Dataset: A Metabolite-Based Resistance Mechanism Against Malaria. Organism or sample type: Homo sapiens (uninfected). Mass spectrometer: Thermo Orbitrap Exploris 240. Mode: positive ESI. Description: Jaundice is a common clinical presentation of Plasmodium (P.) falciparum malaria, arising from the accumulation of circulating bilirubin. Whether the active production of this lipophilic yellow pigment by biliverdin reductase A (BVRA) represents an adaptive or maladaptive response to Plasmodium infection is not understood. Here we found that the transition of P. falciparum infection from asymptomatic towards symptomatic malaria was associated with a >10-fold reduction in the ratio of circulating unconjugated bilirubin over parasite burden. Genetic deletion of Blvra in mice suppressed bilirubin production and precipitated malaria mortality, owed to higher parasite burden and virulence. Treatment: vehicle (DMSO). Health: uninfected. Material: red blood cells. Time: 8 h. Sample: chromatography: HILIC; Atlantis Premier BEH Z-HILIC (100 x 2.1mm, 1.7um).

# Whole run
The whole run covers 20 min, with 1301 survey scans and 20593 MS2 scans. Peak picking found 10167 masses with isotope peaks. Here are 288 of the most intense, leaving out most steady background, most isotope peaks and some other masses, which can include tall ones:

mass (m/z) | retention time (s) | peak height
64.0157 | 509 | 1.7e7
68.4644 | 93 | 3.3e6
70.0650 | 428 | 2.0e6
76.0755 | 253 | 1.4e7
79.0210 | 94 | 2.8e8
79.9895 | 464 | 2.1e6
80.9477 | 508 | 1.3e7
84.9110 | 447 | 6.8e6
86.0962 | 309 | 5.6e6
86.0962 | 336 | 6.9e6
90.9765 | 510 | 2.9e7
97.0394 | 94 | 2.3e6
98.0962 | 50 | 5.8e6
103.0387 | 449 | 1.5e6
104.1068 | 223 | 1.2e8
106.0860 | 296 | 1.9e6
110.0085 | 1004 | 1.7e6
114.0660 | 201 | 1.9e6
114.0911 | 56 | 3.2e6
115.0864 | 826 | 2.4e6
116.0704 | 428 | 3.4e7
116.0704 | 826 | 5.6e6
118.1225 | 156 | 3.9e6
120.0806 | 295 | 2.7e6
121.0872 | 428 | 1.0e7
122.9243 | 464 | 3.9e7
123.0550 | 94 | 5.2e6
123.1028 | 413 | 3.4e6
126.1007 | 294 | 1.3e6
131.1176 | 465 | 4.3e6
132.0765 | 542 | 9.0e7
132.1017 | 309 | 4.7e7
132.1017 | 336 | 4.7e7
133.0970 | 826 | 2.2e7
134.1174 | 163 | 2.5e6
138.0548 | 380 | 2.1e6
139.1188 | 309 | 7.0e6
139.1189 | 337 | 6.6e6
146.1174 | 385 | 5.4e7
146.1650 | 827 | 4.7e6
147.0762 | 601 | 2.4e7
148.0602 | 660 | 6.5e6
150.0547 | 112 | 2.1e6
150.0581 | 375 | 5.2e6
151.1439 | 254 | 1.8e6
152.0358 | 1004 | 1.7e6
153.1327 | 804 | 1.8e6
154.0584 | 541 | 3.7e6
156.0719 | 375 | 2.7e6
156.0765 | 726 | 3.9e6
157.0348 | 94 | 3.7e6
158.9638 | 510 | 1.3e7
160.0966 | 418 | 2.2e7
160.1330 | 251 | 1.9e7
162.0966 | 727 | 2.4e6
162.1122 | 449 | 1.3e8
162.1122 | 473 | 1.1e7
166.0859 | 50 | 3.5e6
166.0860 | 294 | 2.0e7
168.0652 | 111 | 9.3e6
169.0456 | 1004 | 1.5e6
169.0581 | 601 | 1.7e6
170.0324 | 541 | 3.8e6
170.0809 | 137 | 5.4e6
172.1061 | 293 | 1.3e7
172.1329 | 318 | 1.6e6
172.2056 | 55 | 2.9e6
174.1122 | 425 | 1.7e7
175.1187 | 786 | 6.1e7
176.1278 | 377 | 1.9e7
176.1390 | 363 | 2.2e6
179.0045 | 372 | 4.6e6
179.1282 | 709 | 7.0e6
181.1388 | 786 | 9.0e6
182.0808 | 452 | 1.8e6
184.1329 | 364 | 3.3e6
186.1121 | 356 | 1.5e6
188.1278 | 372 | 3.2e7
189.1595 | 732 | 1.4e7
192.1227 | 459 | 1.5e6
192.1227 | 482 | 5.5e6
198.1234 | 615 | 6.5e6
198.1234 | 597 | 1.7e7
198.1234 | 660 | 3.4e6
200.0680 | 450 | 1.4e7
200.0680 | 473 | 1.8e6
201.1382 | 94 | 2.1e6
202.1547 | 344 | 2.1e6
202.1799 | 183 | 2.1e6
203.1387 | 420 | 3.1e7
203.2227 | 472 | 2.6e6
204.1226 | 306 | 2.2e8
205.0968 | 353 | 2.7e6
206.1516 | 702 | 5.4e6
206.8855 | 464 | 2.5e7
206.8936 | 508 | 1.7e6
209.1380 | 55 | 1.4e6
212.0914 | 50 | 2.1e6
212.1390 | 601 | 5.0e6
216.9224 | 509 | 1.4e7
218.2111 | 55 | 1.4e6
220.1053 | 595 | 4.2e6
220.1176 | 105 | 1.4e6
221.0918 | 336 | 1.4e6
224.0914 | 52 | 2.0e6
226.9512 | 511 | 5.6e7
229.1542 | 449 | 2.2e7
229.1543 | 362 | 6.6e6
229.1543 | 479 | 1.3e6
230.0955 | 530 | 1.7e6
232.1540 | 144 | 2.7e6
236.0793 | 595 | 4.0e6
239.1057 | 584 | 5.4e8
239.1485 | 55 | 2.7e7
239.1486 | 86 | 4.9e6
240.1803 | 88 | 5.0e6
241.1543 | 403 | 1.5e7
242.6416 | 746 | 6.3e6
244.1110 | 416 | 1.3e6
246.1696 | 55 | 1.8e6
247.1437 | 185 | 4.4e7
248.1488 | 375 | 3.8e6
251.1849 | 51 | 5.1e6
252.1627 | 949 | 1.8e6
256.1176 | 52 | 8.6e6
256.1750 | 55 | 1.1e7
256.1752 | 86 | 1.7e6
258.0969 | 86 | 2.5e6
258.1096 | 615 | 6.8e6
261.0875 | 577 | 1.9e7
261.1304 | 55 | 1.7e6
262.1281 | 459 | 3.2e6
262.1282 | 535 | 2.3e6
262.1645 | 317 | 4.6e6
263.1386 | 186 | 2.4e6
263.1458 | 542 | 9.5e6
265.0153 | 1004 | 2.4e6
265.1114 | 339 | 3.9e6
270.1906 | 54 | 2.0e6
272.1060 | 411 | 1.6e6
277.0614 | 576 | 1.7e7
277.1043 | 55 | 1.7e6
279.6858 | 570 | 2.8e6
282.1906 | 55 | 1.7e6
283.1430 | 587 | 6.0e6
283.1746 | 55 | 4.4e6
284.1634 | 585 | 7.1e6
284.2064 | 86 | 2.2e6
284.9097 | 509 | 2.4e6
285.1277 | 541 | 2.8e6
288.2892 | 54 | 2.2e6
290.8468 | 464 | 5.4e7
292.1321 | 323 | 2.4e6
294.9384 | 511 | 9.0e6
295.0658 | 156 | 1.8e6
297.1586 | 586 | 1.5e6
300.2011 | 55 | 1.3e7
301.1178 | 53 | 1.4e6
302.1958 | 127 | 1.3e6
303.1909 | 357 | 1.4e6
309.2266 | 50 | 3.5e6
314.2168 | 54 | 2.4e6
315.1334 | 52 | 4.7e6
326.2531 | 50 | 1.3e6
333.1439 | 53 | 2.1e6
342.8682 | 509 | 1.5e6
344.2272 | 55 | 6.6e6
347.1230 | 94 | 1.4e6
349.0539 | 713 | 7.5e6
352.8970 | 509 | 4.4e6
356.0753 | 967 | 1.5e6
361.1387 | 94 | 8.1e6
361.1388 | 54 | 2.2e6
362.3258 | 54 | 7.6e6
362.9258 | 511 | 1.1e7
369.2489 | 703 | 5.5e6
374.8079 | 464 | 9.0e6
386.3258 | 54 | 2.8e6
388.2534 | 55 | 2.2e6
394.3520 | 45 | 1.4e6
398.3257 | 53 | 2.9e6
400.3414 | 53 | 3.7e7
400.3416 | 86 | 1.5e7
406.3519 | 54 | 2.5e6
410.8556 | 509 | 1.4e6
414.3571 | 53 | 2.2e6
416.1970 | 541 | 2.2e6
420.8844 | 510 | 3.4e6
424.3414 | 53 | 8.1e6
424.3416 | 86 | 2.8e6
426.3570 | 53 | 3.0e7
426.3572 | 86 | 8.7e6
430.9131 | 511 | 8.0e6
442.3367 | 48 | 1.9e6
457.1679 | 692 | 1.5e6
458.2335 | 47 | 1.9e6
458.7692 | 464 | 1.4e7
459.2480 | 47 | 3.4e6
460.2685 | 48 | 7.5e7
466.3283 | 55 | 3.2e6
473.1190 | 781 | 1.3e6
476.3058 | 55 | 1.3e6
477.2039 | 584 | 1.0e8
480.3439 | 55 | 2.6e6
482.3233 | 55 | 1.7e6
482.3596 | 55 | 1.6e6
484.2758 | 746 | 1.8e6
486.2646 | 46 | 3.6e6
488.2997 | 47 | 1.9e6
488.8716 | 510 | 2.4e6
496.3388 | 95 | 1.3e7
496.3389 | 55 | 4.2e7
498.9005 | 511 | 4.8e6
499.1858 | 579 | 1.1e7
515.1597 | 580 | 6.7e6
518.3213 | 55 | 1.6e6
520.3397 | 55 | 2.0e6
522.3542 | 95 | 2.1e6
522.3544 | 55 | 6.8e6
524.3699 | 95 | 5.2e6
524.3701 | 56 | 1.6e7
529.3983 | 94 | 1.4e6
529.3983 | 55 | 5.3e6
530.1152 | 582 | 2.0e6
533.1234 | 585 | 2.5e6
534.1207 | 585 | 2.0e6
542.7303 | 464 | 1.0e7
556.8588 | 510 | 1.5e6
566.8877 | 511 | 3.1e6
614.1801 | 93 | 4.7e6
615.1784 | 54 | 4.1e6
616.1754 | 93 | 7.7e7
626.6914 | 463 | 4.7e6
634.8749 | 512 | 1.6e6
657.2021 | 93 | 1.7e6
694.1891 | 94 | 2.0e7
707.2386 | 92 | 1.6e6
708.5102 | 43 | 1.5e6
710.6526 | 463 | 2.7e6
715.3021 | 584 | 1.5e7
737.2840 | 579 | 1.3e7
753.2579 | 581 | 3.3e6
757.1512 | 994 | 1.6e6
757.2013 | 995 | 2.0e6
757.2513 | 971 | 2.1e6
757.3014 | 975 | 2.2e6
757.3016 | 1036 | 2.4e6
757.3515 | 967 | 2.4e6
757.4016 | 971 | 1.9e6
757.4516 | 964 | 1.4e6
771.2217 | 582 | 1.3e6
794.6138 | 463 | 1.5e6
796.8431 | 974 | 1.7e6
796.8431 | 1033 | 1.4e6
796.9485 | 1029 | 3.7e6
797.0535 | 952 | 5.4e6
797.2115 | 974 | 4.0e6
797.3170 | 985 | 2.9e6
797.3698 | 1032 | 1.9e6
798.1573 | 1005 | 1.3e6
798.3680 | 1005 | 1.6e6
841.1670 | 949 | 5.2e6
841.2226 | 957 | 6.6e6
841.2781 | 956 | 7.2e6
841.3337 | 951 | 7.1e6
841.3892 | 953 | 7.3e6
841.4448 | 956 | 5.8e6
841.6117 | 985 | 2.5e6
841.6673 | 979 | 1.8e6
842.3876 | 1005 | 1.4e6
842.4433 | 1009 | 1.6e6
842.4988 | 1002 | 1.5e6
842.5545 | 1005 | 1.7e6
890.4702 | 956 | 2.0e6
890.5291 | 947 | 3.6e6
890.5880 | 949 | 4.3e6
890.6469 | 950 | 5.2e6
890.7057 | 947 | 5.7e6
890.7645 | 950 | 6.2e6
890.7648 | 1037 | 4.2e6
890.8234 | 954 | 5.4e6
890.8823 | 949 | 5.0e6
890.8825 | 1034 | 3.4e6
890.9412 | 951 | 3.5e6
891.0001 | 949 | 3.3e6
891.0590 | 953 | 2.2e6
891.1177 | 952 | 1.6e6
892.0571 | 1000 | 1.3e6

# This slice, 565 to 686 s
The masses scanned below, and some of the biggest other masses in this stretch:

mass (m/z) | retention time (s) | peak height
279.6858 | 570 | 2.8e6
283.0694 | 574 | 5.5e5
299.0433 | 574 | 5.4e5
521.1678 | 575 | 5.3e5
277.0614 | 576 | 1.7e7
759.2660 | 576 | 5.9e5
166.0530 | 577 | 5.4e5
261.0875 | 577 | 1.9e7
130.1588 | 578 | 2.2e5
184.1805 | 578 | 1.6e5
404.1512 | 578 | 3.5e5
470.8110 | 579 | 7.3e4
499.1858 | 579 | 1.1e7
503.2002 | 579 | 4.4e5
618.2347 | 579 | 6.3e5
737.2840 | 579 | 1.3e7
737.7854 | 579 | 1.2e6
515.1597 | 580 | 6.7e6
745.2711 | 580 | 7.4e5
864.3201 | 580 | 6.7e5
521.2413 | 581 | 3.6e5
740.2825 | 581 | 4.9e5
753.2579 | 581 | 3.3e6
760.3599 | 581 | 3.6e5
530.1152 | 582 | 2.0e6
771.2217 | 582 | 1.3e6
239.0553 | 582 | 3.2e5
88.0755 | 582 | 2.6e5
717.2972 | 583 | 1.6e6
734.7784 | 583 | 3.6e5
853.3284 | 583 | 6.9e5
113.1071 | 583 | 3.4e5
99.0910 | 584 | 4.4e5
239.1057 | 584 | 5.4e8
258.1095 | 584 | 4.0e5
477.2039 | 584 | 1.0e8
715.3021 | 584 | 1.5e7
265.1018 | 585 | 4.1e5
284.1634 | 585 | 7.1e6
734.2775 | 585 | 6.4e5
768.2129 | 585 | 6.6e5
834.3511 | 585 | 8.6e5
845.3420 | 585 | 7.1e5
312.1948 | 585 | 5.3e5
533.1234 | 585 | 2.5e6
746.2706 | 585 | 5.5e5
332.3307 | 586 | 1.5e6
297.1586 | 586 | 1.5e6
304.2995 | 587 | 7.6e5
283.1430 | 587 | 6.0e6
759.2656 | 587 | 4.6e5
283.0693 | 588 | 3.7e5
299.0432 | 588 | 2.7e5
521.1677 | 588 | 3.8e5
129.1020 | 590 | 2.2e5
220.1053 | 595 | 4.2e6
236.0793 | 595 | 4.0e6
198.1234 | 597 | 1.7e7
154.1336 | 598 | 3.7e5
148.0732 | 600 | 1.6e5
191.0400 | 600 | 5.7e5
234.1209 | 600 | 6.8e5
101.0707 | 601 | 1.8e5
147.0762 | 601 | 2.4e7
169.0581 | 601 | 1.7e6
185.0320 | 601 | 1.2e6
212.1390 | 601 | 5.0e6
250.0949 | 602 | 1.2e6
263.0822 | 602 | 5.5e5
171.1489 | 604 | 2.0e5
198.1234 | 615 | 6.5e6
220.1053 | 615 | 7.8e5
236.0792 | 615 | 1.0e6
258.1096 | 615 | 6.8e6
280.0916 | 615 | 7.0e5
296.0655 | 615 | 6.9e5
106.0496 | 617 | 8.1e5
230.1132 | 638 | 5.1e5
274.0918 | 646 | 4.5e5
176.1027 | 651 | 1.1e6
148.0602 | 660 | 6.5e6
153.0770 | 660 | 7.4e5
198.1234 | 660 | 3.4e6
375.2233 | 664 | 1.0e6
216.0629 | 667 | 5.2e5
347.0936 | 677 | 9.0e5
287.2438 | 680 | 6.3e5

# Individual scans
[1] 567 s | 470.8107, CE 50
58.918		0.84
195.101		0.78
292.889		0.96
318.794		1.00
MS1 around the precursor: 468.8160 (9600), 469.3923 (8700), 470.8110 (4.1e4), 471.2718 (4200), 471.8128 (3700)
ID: Likely inorganic or metal-containing ion. Estimated probability 0.65.

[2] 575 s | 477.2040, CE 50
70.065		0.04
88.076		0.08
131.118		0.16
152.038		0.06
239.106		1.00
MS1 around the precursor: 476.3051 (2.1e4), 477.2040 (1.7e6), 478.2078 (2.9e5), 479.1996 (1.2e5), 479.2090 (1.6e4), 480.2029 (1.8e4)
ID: Composition C16H37N4O8S2+; not identified further. Estimated probability 0.99. Class: Diazinanes.
Assigned peaks:
  152.038 C4H10NO3S+
  131.118 C6H15N2O+
  88.076 C4H10NO+
  70.065 C4H8N+

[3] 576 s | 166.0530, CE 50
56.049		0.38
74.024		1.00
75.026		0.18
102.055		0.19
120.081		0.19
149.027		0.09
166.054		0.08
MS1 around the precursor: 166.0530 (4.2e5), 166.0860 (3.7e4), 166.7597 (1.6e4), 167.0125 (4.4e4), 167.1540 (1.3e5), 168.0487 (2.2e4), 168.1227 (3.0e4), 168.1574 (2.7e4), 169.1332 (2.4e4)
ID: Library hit: Methionine sulfoxide; C5H11NO3S; [M+H]+; CS(=O)CCC(N)C(=O)O. Class: Organic acids and derivatives > Carboxylic acids and derivatives.
Assigned peaks:
  166.054 C5H12NO3S+ (precursor)
  149.027 C5H9O3S+ (NH3 lost)
  102.055 C4H8NO2+ (piece *CCC(N)C(=O)O)
  74.024 C2H4NO2+ (C3H8OS lost)
  56.049 C3H6N+

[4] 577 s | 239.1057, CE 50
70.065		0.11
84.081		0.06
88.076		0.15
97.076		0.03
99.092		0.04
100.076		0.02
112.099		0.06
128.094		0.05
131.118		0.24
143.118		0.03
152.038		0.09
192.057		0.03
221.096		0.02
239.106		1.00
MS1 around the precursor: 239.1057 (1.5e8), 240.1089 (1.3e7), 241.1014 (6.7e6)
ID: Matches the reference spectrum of 4-(2-Hydroxyethyl)-1-piperazineethanesulfonic acid. Formula C8H18N2O4S, ion [M+H]+, structure O=S(=O)([O-])CCN1CC[NH+](CCO)CC1. (Organoheterocyclic compounds / Diazinanes).
Assigned peaks:
  239.106 C8H19N2O4S+ (precursor)
  221.096 C8H17N2O3S+ (H2O lost)
  152.038 C4H10NO3S+ (C4H9NO lost)
  143.118 C7H15N2O+ (CH4O3S lost)
  131.118 C6H15N2O+
  100.076 C5H10NO+
  99.092 C5H11N2+
  97.076 C5H9N2+
  88.076 C4H10NO+
  84.081 C5H10N+
  70.065 C4H8N+

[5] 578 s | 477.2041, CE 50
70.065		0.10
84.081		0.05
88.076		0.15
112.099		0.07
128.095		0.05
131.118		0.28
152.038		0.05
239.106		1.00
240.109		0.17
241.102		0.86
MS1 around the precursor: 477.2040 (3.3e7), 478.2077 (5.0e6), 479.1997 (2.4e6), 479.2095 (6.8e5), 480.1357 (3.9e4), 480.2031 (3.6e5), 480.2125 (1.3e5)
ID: Elutes with scan 4, and the two masses fit one molecule, C8H18N2O4S, as [M+H]+ there and [2M+H]+ here. That would make the ion C16H37N4O8S2+.
Assigned peaks:
  241.102 C7H17N2O7+
  152.038 C4H10NO3S+
  131.118 C6H15N2O+
  88.076 C4H10NO+
  84.081 C5H10N+
  70.065 C4H8N+

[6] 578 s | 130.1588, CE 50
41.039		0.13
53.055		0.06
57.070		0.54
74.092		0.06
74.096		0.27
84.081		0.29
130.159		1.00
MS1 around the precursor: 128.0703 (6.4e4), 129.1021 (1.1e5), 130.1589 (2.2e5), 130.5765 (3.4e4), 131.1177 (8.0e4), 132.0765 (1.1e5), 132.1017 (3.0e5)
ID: Composition C8H20N+; not identified further. Estimated probability 1.00. Class: Organonitrogen compounds.
Assigned peaks:
  130.159 C8H20N+ (precursor)
  74.096 C4H12N+ (C4H8 lost)
  57.070 C4H9+ (C4H11N lost)
  41.039 C3H5+

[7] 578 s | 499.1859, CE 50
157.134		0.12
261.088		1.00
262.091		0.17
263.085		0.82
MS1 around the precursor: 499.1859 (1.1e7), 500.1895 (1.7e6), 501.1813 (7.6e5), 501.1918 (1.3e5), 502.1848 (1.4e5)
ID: Ion formula probably C16H36N4NaO8S2+. Estimated probability 0.89.
Assigned peaks:
  157.134 C8H17N2O+

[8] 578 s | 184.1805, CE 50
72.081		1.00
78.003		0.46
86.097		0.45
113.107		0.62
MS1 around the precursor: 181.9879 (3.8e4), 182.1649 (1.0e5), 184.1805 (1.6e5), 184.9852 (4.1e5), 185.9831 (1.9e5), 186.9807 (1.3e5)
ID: Likely formula C10H21N3 ([M+H]+, ion C10H22N3+). Estimated probability 0.91.
Candidates for C10H21N3 [M+H]+, with the chance of each:
  0.10 N-(2-piperazin-2-ylethyl)butan-2-imine, CCC(C)=NCCC1CNCCN1
  0.90 none of these
Assigned peaks:
  113.107 C6H13N2+ (C4H9N lost)
  86.097 C5H12N+ (C5H10N2 lost)
  72.081 C4H10N+

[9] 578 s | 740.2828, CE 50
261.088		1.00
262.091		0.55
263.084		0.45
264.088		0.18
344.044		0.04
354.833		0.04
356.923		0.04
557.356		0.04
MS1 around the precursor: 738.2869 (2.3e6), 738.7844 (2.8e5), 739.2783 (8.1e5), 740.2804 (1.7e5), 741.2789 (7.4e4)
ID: Tentative formulas, best first: C33H52NNaO12PS+ 0.10.

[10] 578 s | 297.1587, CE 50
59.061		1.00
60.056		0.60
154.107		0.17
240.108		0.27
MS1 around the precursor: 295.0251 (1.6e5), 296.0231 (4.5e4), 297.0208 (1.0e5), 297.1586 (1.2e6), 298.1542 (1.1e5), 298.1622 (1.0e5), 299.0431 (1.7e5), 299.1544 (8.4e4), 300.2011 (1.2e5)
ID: Ion formula probably C18H21N2O2+. This scan alone may not settle the call.

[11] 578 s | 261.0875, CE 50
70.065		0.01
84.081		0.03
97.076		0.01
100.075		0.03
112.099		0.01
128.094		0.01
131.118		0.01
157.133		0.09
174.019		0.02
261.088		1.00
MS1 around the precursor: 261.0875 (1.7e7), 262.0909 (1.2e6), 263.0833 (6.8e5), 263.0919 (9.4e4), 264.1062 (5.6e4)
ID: Comes out with scan 7, which has this ion among its fragments, so it may be a piece broken off in the ion source. Without that clue: Best structure, with high confidence: 4-(2-Hydroxyethyl)-1-piperazineethanesulfonic acid, O=S(=O)(O)CCN1CCN(CCO)CC1 (C8H18N2O4S, [M+Na]+). Estimated probability 0.98. Class: Diazinanes.
Candidates for C8H18N2O4S [M+Na]+, with the chance of each:
  0.98 4-(2-Hydroxyethyl)-1-piperazineethanesulfonic acid, O=S(=O)(O)CCN1CCN(CCO)CC1
  0.02 none of these
Assigned peaks:
  261.088 C8H18N2NaO4S+ (precursor)
  174.019 C4H9NNaO3S+ (C4H9NO lost)
  157.133 C8H17N2O+ (piece *CCN1CCN(CCO)CC1)
  131.118 C6H15N2O+ (piece *N1CCN(CCO)CC1)
  100.075 C5H10NO+
  97.076 C5H9N2+
  84.081 C5H10N+
  70.065 C4H8N+

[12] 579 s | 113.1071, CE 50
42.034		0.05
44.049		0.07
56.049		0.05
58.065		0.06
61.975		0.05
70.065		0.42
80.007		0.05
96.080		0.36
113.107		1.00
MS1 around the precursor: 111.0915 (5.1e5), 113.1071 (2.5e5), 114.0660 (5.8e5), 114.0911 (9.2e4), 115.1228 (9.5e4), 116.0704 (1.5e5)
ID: Composition C6H13N2+; not identified further. Estimated probability 1.00.
Assigned peaks:
  113.107 C6H13N2+ (precursor)
  96.080 C6H10N+ (NH3 lost)
  70.065 C4H8N+ (C2H5N lost)
  58.065 C3H8N+ (C3H5N lost)
  56.049 C3H6N+ (C3H7N lost)
  44.049 C2H6N+ (C4H7N lost)
  42.034 C2H4N+ (C4H9N lost)

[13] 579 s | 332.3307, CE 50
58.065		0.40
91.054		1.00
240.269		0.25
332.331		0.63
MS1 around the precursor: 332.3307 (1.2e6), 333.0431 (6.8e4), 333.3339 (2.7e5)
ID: Composition C23H42N+; not identified further. Estimated probability 1.00. Class: Benzene and substituted derivatives.
Assigned peaks:
  332.331 C23H42N+ (precursor)
  240.269 C16H34N+ (C7H8 lost)
  91.054 C7H7+
  58.065 C3H8N+

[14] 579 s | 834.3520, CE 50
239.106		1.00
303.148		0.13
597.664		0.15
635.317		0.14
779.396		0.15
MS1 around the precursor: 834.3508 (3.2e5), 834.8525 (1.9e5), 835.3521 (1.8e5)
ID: Likely multiply charged ion. Another ion of the same compound would help confirm this. Estimated probability 0.90.

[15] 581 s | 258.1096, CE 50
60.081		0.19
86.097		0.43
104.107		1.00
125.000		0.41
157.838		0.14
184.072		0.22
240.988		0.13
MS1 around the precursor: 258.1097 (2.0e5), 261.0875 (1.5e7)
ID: Level 2: Glycero-3-phosphocholine | C8H20NO6P | [M+H]+ | C[N+](C)(C)CCOP(=O)([O-])OCC(O)CO. Class: Glycerophospholipids.
Assigned peaks:
  184.072 C5H15NO4P+ (C3H6O2 lost)
  125.000 C2H6O4P+
  104.107 C5H14NO+
  86.097 C5H12N+
  60.081 C3H10N+

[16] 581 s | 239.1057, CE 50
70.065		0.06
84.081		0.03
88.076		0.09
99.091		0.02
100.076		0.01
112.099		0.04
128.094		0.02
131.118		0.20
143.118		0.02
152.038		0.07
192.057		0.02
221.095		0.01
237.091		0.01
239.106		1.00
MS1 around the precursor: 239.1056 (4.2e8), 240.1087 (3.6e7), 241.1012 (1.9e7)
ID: C8H18N2O4S, seen as [M+H]+. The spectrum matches 4-(2-Hydroxyethyl)-1-piperazineethanesulfonic acid, O=S(=O)([O-])CCN1CC[NH+](CCO)CC1 (MSI level 2). Class: Organoheterocyclic compounds > Diazinanes.
Assigned peaks:
  239.106 C8H19N2O4S+ (precursor)
  221.095 C8H17N2O3S+ (H2O lost)
  152.038 C4H10NO3S+ (C4H9NO lost)
  143.118 C7H15N2O+ (CH4O3S lost)
  131.118 C6H15N2O+
  100.076 C5H10NO+
  99.091 C5H11N2+
  88.076 C4H10NO+
  84.081 C5H10N+
  70.065 C4H8N+

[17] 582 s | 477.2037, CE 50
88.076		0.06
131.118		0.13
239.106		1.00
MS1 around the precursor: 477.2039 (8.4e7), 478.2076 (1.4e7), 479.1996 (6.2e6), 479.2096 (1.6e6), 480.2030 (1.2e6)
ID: Elutes with scan 4, and the two masses fit one molecule, C8H18N2O4S, as [M+H]+ there and [2M+H]+ here. The ion is then C16H37N4O8S2+.
Assigned peaks:
  131.118 C6H15N2O+
  88.076 C4H10NO+

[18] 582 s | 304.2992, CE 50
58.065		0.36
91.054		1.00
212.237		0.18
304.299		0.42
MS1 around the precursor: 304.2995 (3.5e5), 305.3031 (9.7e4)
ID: [M]+ of C21H38N: Benzododecinium, CCCCCCCCCCCC[N+](C)(C)Cc1ccccc1, or an isomer much like it. Estimated probability 0.97. Class: Benzene and substituted derivatives.
Assigned peaks:
  304.299 C21H38N+ (precursor)
  212.237 C14H30N+ (C7H8 lost)
  91.054 C7H7+
  58.065 C3H8N+

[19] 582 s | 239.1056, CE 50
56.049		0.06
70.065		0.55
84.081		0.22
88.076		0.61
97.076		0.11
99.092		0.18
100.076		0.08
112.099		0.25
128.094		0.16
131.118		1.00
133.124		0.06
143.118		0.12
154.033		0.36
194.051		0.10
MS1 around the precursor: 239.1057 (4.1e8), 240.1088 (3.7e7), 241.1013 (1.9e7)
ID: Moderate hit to 4-(2-Hydroxyethyl)-1-piperazineethanesulfonic acid, O=S(=O)([O-])CCN1CC[NH+](CCO)CC1; C8H18N2O4S as [M+H]+. The formula is firmer than the structure. Compound class: Organoheterocyclic compounds > Diazinanes.
Assigned peaks:
  143.118 C7H15N2O+ (CH4O3S lost)
  131.118 C6H15N2O+
  100.076 C5H10NO+
  99.092 C5H11N2+
  97.076 C5H9N2+
  88.076 C4H10NO+
  84.081 C5H10N+
  70.065 C4H8N+

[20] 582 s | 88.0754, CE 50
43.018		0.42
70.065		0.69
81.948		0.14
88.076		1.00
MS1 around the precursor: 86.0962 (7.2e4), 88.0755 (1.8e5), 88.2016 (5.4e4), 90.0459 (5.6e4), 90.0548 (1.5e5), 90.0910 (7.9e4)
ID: Composition C4H10NO+; not identified further. Possibly formed in the source. Estimated probability 0.97.
Assigned peaks:
  88.076 C4H10NO+ (precursor)
  70.065 C4H8N+ (H2O lost)
  43.018 C2H3O+ (C2H7N lost)

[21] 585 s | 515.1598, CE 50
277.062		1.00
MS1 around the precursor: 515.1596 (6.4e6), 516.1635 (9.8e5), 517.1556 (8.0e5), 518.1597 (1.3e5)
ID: Comes out with scan 11, and together they fit one molecule, C8H18N2O4S, as [M+Na]+ there and [2M+K]+ here. So this ion is probably C16H36KN4O8S2+.

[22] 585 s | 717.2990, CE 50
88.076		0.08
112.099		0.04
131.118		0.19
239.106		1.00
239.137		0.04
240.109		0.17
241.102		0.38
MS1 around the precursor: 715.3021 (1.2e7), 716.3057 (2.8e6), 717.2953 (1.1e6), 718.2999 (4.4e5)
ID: Small ions: 131.118 C6H15N2O+, 88.076 C4H10NO+.

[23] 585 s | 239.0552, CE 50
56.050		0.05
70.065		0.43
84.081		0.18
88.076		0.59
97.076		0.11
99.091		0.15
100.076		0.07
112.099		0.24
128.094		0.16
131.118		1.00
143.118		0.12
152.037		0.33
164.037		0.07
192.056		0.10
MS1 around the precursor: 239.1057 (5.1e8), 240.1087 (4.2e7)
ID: Small ions: 88.076 C4H10NO+. The spectrum may be mixed.

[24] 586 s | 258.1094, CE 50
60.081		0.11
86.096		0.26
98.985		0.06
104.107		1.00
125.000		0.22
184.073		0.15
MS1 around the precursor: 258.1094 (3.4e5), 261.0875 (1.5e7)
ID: C8H20NO6P, seen as [M+H]+. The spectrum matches Glycero-3-phosphocholine, C[N+](C)(C)CCOP(=O)([O-])OCC(O)CO (MSI level 2). (Lipids and lipid-like molecules > Glycerophospholipids).
Assigned peaks:
  184.073 C5H15NO4P+ (C3H6O2 lost)
  125.000 C2H6O4P+
  104.107 C5H14NO+
  98.985 H4O4P+
  86.096 C5H12N+
  60.081 C3H10N+

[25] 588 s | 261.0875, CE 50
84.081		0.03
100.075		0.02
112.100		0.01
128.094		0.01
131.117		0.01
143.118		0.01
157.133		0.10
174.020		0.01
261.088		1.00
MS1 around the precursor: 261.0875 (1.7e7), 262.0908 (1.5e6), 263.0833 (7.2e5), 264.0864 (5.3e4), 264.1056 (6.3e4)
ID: Appears at about the same time as scan 7, whose fragments include this mass, so it may be a piece broken off in the ion source. From this scan alone: Best structure, with high confidence: 4-(2-Hydroxyethyl)-1-piperazineethanesulfonic acid, O=S(=O)(O)CCN1CCN(CCO)CC1 (C8H18N2O4S, [M+Na]+). Estimated probability 0.98. Class: Diazinanes.
Candidates for C8H18N2O4S [M+Na]+, with the chance of each:
  0.98 4-(2-Hydroxyethyl)-1-piperazineethanesulfonic acid, O=S(=O)(O)CCN1CCN(CCO)CC1
  0.02 none of these
Assigned peaks:
  261.088 C8H18N2NaO4S+ (precursor)
  174.020 C4H9NNaO3S+ (C4H9NO lost)
  157.133 C8H17N2O+ (piece *CCN1CCN(CCO)CC1)
  143.118 C7H15N2O+ (piece *CN1CCN(CCO)CC1)
  131.117 C6H15N2O+ (piece *N1CCN(CCO)CC1)
  100.075 C5H10NO+
  84.081 C5H10N+

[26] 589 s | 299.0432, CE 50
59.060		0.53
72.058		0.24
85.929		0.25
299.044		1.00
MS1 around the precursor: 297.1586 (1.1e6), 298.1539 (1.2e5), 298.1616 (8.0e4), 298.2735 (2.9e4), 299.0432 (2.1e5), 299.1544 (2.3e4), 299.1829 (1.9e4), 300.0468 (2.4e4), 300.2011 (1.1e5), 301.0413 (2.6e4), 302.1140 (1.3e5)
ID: Composition C8H17KN2NaO4S+; not identified further. Another ion of the same compound would help confirm this. Estimated probability 0.96.
Assigned peaks:
  299.044 C8H17KN2NaO4S+ (precursor)
  59.060 C2H7N2+

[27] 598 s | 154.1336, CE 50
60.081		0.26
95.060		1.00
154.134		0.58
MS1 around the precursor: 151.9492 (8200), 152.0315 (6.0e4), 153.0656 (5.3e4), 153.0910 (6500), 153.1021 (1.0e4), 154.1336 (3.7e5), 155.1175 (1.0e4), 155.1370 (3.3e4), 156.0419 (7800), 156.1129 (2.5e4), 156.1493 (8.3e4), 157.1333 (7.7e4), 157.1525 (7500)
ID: Composition C8H16N3+; not identified further. Possibly formed in the source. Estimated probability 1.00.
Assigned peaks:
  154.134 C8H16N3+ (precursor)
  95.060 C5H7N2+ (C3H9N lost)
  60.081 C3H10N+ (C5H6N2 lost)

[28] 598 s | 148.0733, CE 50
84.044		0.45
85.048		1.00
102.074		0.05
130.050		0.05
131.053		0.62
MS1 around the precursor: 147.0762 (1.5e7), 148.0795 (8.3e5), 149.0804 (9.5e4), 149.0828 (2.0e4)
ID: Small ions: 84.044 C4H6NO+. The spectrum may be mixed.

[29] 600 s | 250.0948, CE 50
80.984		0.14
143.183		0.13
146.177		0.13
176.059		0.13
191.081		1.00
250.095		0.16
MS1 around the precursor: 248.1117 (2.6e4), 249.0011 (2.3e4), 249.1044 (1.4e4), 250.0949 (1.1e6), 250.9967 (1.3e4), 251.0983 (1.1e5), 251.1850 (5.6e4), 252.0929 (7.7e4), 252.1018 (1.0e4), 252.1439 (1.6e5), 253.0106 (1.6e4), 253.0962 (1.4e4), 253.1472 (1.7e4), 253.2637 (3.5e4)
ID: Composition C10H17KN3O2+; not identified further. Another ion of the same compound would help confirm this. Estimated probability 0.98.
Assigned peaks:
  250.095 C10H17KN3O2+ (precursor)
  176.059 C7H11KN3+ (C3H6O2 lost)

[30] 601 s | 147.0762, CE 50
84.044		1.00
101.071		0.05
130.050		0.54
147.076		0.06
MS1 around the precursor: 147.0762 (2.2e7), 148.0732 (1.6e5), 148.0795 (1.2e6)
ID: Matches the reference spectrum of Glutamine. Formula C5H10N2O3, ion [M+H]+, structure N=C(O)CCC(N)C(=O)O. Compound class: Carboxylic acids and derivatives.
Assigned peaks:
  147.076 C5H11N2O3+ (precursor)
  130.050 C5H8NO3+ (NH3 lost)
  101.071 C4H9N2O+ (CH2O2 lost)
  84.044 C4H6NO+ (CH5NO2 lost)

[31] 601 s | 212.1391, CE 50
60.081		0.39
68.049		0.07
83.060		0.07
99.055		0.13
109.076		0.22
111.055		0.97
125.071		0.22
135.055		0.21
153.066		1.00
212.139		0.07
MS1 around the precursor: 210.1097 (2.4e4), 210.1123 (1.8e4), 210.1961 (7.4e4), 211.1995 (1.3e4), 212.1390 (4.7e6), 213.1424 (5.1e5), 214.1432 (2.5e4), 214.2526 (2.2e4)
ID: Appears at about the same time as scan 29, and together they fit one molecule, C10H17N3O2, as [M+K]+ there and [M+H]+ here. So this ion is probably C10H18N3O2+.
Assigned peaks:
  212.139 C10H18N3O2+ (precursor)
  153.066 C7H9N2O2+ (C3H9N lost)
  135.055 C7H7N2O+
  125.071 C6H9N2O+ (C4H9NO lost)
  111.055 C5H7N2O+
  109.076 C6H9N2+
  99.055 C4H7N2O+
  83.060 C4H7N2+
  68.049 C4H6N+
  60.081 C3H10N+

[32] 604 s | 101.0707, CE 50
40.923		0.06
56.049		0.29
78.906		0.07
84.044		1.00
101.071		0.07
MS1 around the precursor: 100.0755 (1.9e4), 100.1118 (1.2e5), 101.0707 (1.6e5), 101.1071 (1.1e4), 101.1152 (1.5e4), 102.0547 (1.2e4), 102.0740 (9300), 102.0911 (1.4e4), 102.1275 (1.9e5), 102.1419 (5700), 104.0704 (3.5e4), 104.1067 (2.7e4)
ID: Composition C4H9N2O+; not identified further. Estimated probability 0.99.
Assigned peaks:
  101.071 C4H9N2O+ (precursor)
  84.044 C4H6NO+ (NH3 lost)
  56.049 C3H6N+ (CH3NO lost)

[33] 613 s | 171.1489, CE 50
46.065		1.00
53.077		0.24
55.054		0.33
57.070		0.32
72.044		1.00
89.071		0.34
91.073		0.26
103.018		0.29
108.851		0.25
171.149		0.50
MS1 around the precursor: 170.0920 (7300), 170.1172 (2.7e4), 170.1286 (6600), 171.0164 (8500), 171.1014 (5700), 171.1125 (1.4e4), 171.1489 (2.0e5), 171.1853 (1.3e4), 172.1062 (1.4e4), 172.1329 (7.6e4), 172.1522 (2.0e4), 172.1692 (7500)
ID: Likely formula C9H18N2O ([M+H]+, ion C9H19N2O+). Estimated probability 0.95. Class: Organic carbonic acids and derivatives.
Candidates for C9H18N2O [M+H]+, with the chance of each:
  0.30 3-Cyclohexyl-1,1-dimethylurea, CN(C)C(=O)NC1CCCCC1
  0.70 none of these
Assigned peaks:
  171.149 C9H19N2O+ (precursor)
  89.071 C3H9N2O+ (C6H10 lost)
  72.044 C3H6NO+ (C6H13N lost)
  57.070 C4H9+
  55.054 C4H7+
  46.065 C2H8N+

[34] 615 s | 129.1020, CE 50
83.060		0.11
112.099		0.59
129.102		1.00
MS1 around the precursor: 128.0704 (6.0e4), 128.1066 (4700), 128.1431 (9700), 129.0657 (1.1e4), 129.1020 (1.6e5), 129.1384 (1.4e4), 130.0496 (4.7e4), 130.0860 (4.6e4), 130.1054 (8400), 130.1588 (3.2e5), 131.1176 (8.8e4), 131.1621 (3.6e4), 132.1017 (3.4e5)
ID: Likely formula C6H12N2O ([M+H]+, ion C6H13N2O+). Estimated probability 0.88.
Candidates for C6H12N2O [M+H]+, with the chance of each:
  0.24 1-oxido-4-aza-1-azoniabicyclo[2.2.2]octane, [O-][N+]12CCN(CC1)CC2
  0.14 N-(3,4,5,6-tetrahydro-2H-azepin-7-yl)hydroxylamine, ONC1=NCCCCC1
  0.06 CCC1=NCCCN1O
  0.56 none of these
Assigned peaks:
  129.102 C6H13N2O+ (precursor)
  83.060 C4H7N2+ (C2H6O lost)

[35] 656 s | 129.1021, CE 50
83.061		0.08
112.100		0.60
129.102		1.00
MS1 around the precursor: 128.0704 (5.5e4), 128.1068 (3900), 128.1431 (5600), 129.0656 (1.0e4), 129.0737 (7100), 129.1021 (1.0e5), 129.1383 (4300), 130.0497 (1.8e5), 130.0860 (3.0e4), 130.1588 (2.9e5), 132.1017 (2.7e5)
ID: Composition C6H13N2O+; not identified further. Possibly formed in the source. Estimated probability 1.00.
Assigned peaks:
  129.102 C6H13N2O+ (precursor)
  83.061 C4H7N2+ (C2H6O lost)

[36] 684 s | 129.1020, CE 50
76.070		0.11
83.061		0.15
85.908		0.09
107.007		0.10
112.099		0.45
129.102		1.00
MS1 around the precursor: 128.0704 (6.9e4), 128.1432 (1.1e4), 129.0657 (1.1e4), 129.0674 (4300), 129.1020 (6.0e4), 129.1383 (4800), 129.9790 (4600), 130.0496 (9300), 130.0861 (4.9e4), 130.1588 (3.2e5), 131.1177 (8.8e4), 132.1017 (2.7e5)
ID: Composition C6H13N2O+; not identified further. Estimated probability 0.98.
Candidates for C6H12N2O [M+H]+, with the chance of each:
  0.37 N-(3,4,5,6-tetrahydro-2H-azepin-7-yl)hydroxylamine, ONC1=NCCCCC1
  0.63 none of these
Assigned peaks:
  129.102 C6H13N2O+ (precursor)
  83.061 C4H7N2+ (C2H6O lost)

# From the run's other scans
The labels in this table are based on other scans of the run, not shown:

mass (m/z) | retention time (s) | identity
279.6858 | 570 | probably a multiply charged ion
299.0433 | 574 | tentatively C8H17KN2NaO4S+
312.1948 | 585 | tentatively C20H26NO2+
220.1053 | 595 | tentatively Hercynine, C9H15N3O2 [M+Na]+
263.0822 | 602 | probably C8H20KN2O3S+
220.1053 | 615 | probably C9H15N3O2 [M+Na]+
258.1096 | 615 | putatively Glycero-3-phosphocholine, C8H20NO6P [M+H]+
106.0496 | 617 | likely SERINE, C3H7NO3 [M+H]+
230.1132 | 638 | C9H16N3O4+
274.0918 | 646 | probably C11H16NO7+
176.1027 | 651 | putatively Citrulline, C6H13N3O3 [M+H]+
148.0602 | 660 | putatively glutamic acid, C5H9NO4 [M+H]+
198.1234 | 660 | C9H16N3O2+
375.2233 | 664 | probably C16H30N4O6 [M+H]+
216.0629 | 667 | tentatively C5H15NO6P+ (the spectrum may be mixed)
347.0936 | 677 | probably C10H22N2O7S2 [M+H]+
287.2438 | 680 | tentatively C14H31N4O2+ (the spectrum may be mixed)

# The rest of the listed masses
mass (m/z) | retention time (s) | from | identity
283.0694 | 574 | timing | probably [M+2Na-H]+ of the molecule that gives 261.0875 (C8H18N2O4S), usually a lab contaminant
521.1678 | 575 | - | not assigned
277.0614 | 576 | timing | probably [M+K]+ of the molecule that gives 261.0875 (C8H18N2O4S), usually a lab contaminant
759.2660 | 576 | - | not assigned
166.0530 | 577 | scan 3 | putatively Methionine sulfoxide, C5H11NO3S [M+H]+
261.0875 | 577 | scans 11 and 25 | 4-(2-Hydroxyethyl)-1-piperazineethanesulfonic acid, C8H18N2O4S [M+Na]+, usually a lab contaminant
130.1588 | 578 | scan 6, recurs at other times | C8H20N+ (perhaps background, or a peak's tail)
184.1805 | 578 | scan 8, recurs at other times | probably C10H21N3 [M+H]+ (perhaps background, or a peak's tail)
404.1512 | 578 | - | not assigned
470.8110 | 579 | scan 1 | probably an inorganic or metal-containing ion
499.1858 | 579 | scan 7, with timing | probably [2M+Na]+ of the molecule that gives 261.0875 (C8H18N2O4S), usually a lab contaminant
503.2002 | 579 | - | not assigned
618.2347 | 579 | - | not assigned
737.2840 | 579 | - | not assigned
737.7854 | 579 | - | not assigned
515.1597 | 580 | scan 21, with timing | probably [2M+K]+ of the molecule that gives 261.0875 (C8H18N2O4S), usually a lab contaminant
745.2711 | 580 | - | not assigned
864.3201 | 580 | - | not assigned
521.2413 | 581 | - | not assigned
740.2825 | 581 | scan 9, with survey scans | probably an isotope peak of 737.2840
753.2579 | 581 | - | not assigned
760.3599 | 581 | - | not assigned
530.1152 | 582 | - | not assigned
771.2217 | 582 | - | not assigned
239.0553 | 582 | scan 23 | not assigned
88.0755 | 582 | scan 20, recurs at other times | C4H10NO+ (perhaps background, or a peak's tail)
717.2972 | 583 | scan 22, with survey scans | probably an isotope peak of 715.3021
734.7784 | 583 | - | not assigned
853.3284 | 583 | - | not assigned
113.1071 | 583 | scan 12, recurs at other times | C6H13N2+ (perhaps background, or a peak's tail)
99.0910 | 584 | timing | probably an in-source fragment of the molecule that gives 239.1057 (C8H18N2O4S), usually a lab contaminant
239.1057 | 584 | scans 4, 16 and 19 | putatively 4-(2-Hydroxyethyl)-1-piperazineethanesulfonic acid, C8H18N2O4S [M+H]+, usually a lab contaminant
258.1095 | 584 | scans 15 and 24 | putatively Glycero-3-phosphocholine, C8H20NO6P [M+H]+
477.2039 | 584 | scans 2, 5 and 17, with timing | probably [2M+H]+ of the molecule that gives 239.1057 (C8H18N2O4S), usually a lab contaminant
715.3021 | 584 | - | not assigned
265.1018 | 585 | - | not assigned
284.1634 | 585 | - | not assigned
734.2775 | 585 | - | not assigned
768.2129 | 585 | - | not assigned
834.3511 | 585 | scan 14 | probably a multiply charged ion
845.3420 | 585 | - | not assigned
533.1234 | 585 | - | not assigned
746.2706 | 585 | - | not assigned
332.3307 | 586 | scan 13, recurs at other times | C23H42N+ (perhaps background, or a peak's tail)
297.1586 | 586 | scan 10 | tentatively C18H21N2O2+
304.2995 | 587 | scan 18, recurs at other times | Benzododecinium or an isomer, C21H38N [M]+, usually a lab contaminant (perhaps background, or a peak's tail)
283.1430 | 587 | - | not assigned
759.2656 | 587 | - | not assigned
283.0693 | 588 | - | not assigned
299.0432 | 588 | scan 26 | probably C8H17KN2NaO4S+
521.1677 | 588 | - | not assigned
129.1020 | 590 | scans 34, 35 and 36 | probably C6H12N2O [M+H]+
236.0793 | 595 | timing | probably [M+K]+ of the molecule that gives 220.1053 (tentatively Hercynine)
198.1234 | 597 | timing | probably [M+H]+ of the molecule that gives 220.1053 (tentatively Hercynine)
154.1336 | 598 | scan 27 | C8H16N3+
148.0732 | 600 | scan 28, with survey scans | probably an isotope peak of 147.0762
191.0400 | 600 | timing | probably [M+2Na-H]+ of the molecule that gives 147.0762 (putatively Glutamine)
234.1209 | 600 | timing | probably [M+Na]+ of the molecule that gives 212.1390 (C10H17N3O2)
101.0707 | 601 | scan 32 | C4H9N2O+
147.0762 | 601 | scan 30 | putatively Glutamine, C5H10N2O3 [M+H]+
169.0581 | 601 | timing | probably [M+Na]+ of the molecule that gives 147.0762 (putatively Glutamine)
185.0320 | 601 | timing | probably [M+K]+ of the molecule that gives 147.0762 (putatively Glutamine)
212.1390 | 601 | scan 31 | C10H18N3O2+, which with 234.1209 and 250.0949 fits [M+H]+ of C10H17N3O2
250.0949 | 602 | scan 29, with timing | probably [M+K]+ of the molecule that gives 212.1390 (C10H17N3O2)
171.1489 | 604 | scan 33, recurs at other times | probably C9H18N2O [M+H]+ (perhaps background, or a peak's tail)
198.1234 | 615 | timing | probably [M+H]+ of the molecule that gives 220.1053 (C9H15N3O2)
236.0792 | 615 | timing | probably [M+K]+ of the molecule that gives 220.1053 (C9H15N3O2)
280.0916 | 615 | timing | probably [M+Na]+ of the molecule that gives 258.1096 (putatively Glycero-3-phosphocholine)
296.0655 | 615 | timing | probably [M+K]+ of the molecule that gives 258.1096 (putatively Glycero-3-phosphocholine)
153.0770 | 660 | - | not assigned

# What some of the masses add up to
- At 577 s, 5 masses probably come from one molecule, 4-(2-Hydroxyethyl)-1-piperazineethanesulfonic acid (C8H18N2O4S), usually a lab contaminant: 261.0875 [M+Na]+, 277.0614 [M+K]+, 283.0694 [M+2Na-H]+, 499.1858 [2M+Na]+ and 515.1597 [2M+K]+.
- At 584 s, 3 masses probably come from one molecule, putatively 4-(2-Hydroxyethyl)-1-piperazineethanesulfonic acid (C8H18N2O4S), usually a lab contaminant: 239.1057 [M+H]+, 477.2039 [2M+H]+ and 99.0910 fragment.
- At 595 s, 3 masses probably come from one molecule, tentatively Hercynine (C9H15N3O2): 220.1053 [M+Na]+, 198.1234 [M+H]+ and 236.0793 [M+K]+.
- At 601 s, 4 masses probably come from one molecule, putatively Glutamine (C5H10N2O3): 147.0762 [M+H]+, 169.0581 [M+Na]+, 185.0320 [M+K]+ and 191.0400 [M+2Na-H]+.
- At 601 s, 3 masses probably come from one molecule, C10H17N3O2: 212.1390 [M+H]+, 234.1209 [M+Na]+ and 250.0949 [M+K]+.
- At 615 s, 3 masses probably come from one molecule, putatively Glycero-3-phosphocholine (C8H20NO6P): 258.1096 [M+H]+, 280.0916 [M+Na]+ and 296.0655 [M+K]+.
- At 615 s, 3 masses probably come from one molecule, C9H15N3O2: 220.1053 [M+Na]+, 198.1234 [M+H]+ and 236.0792 [M+K]+.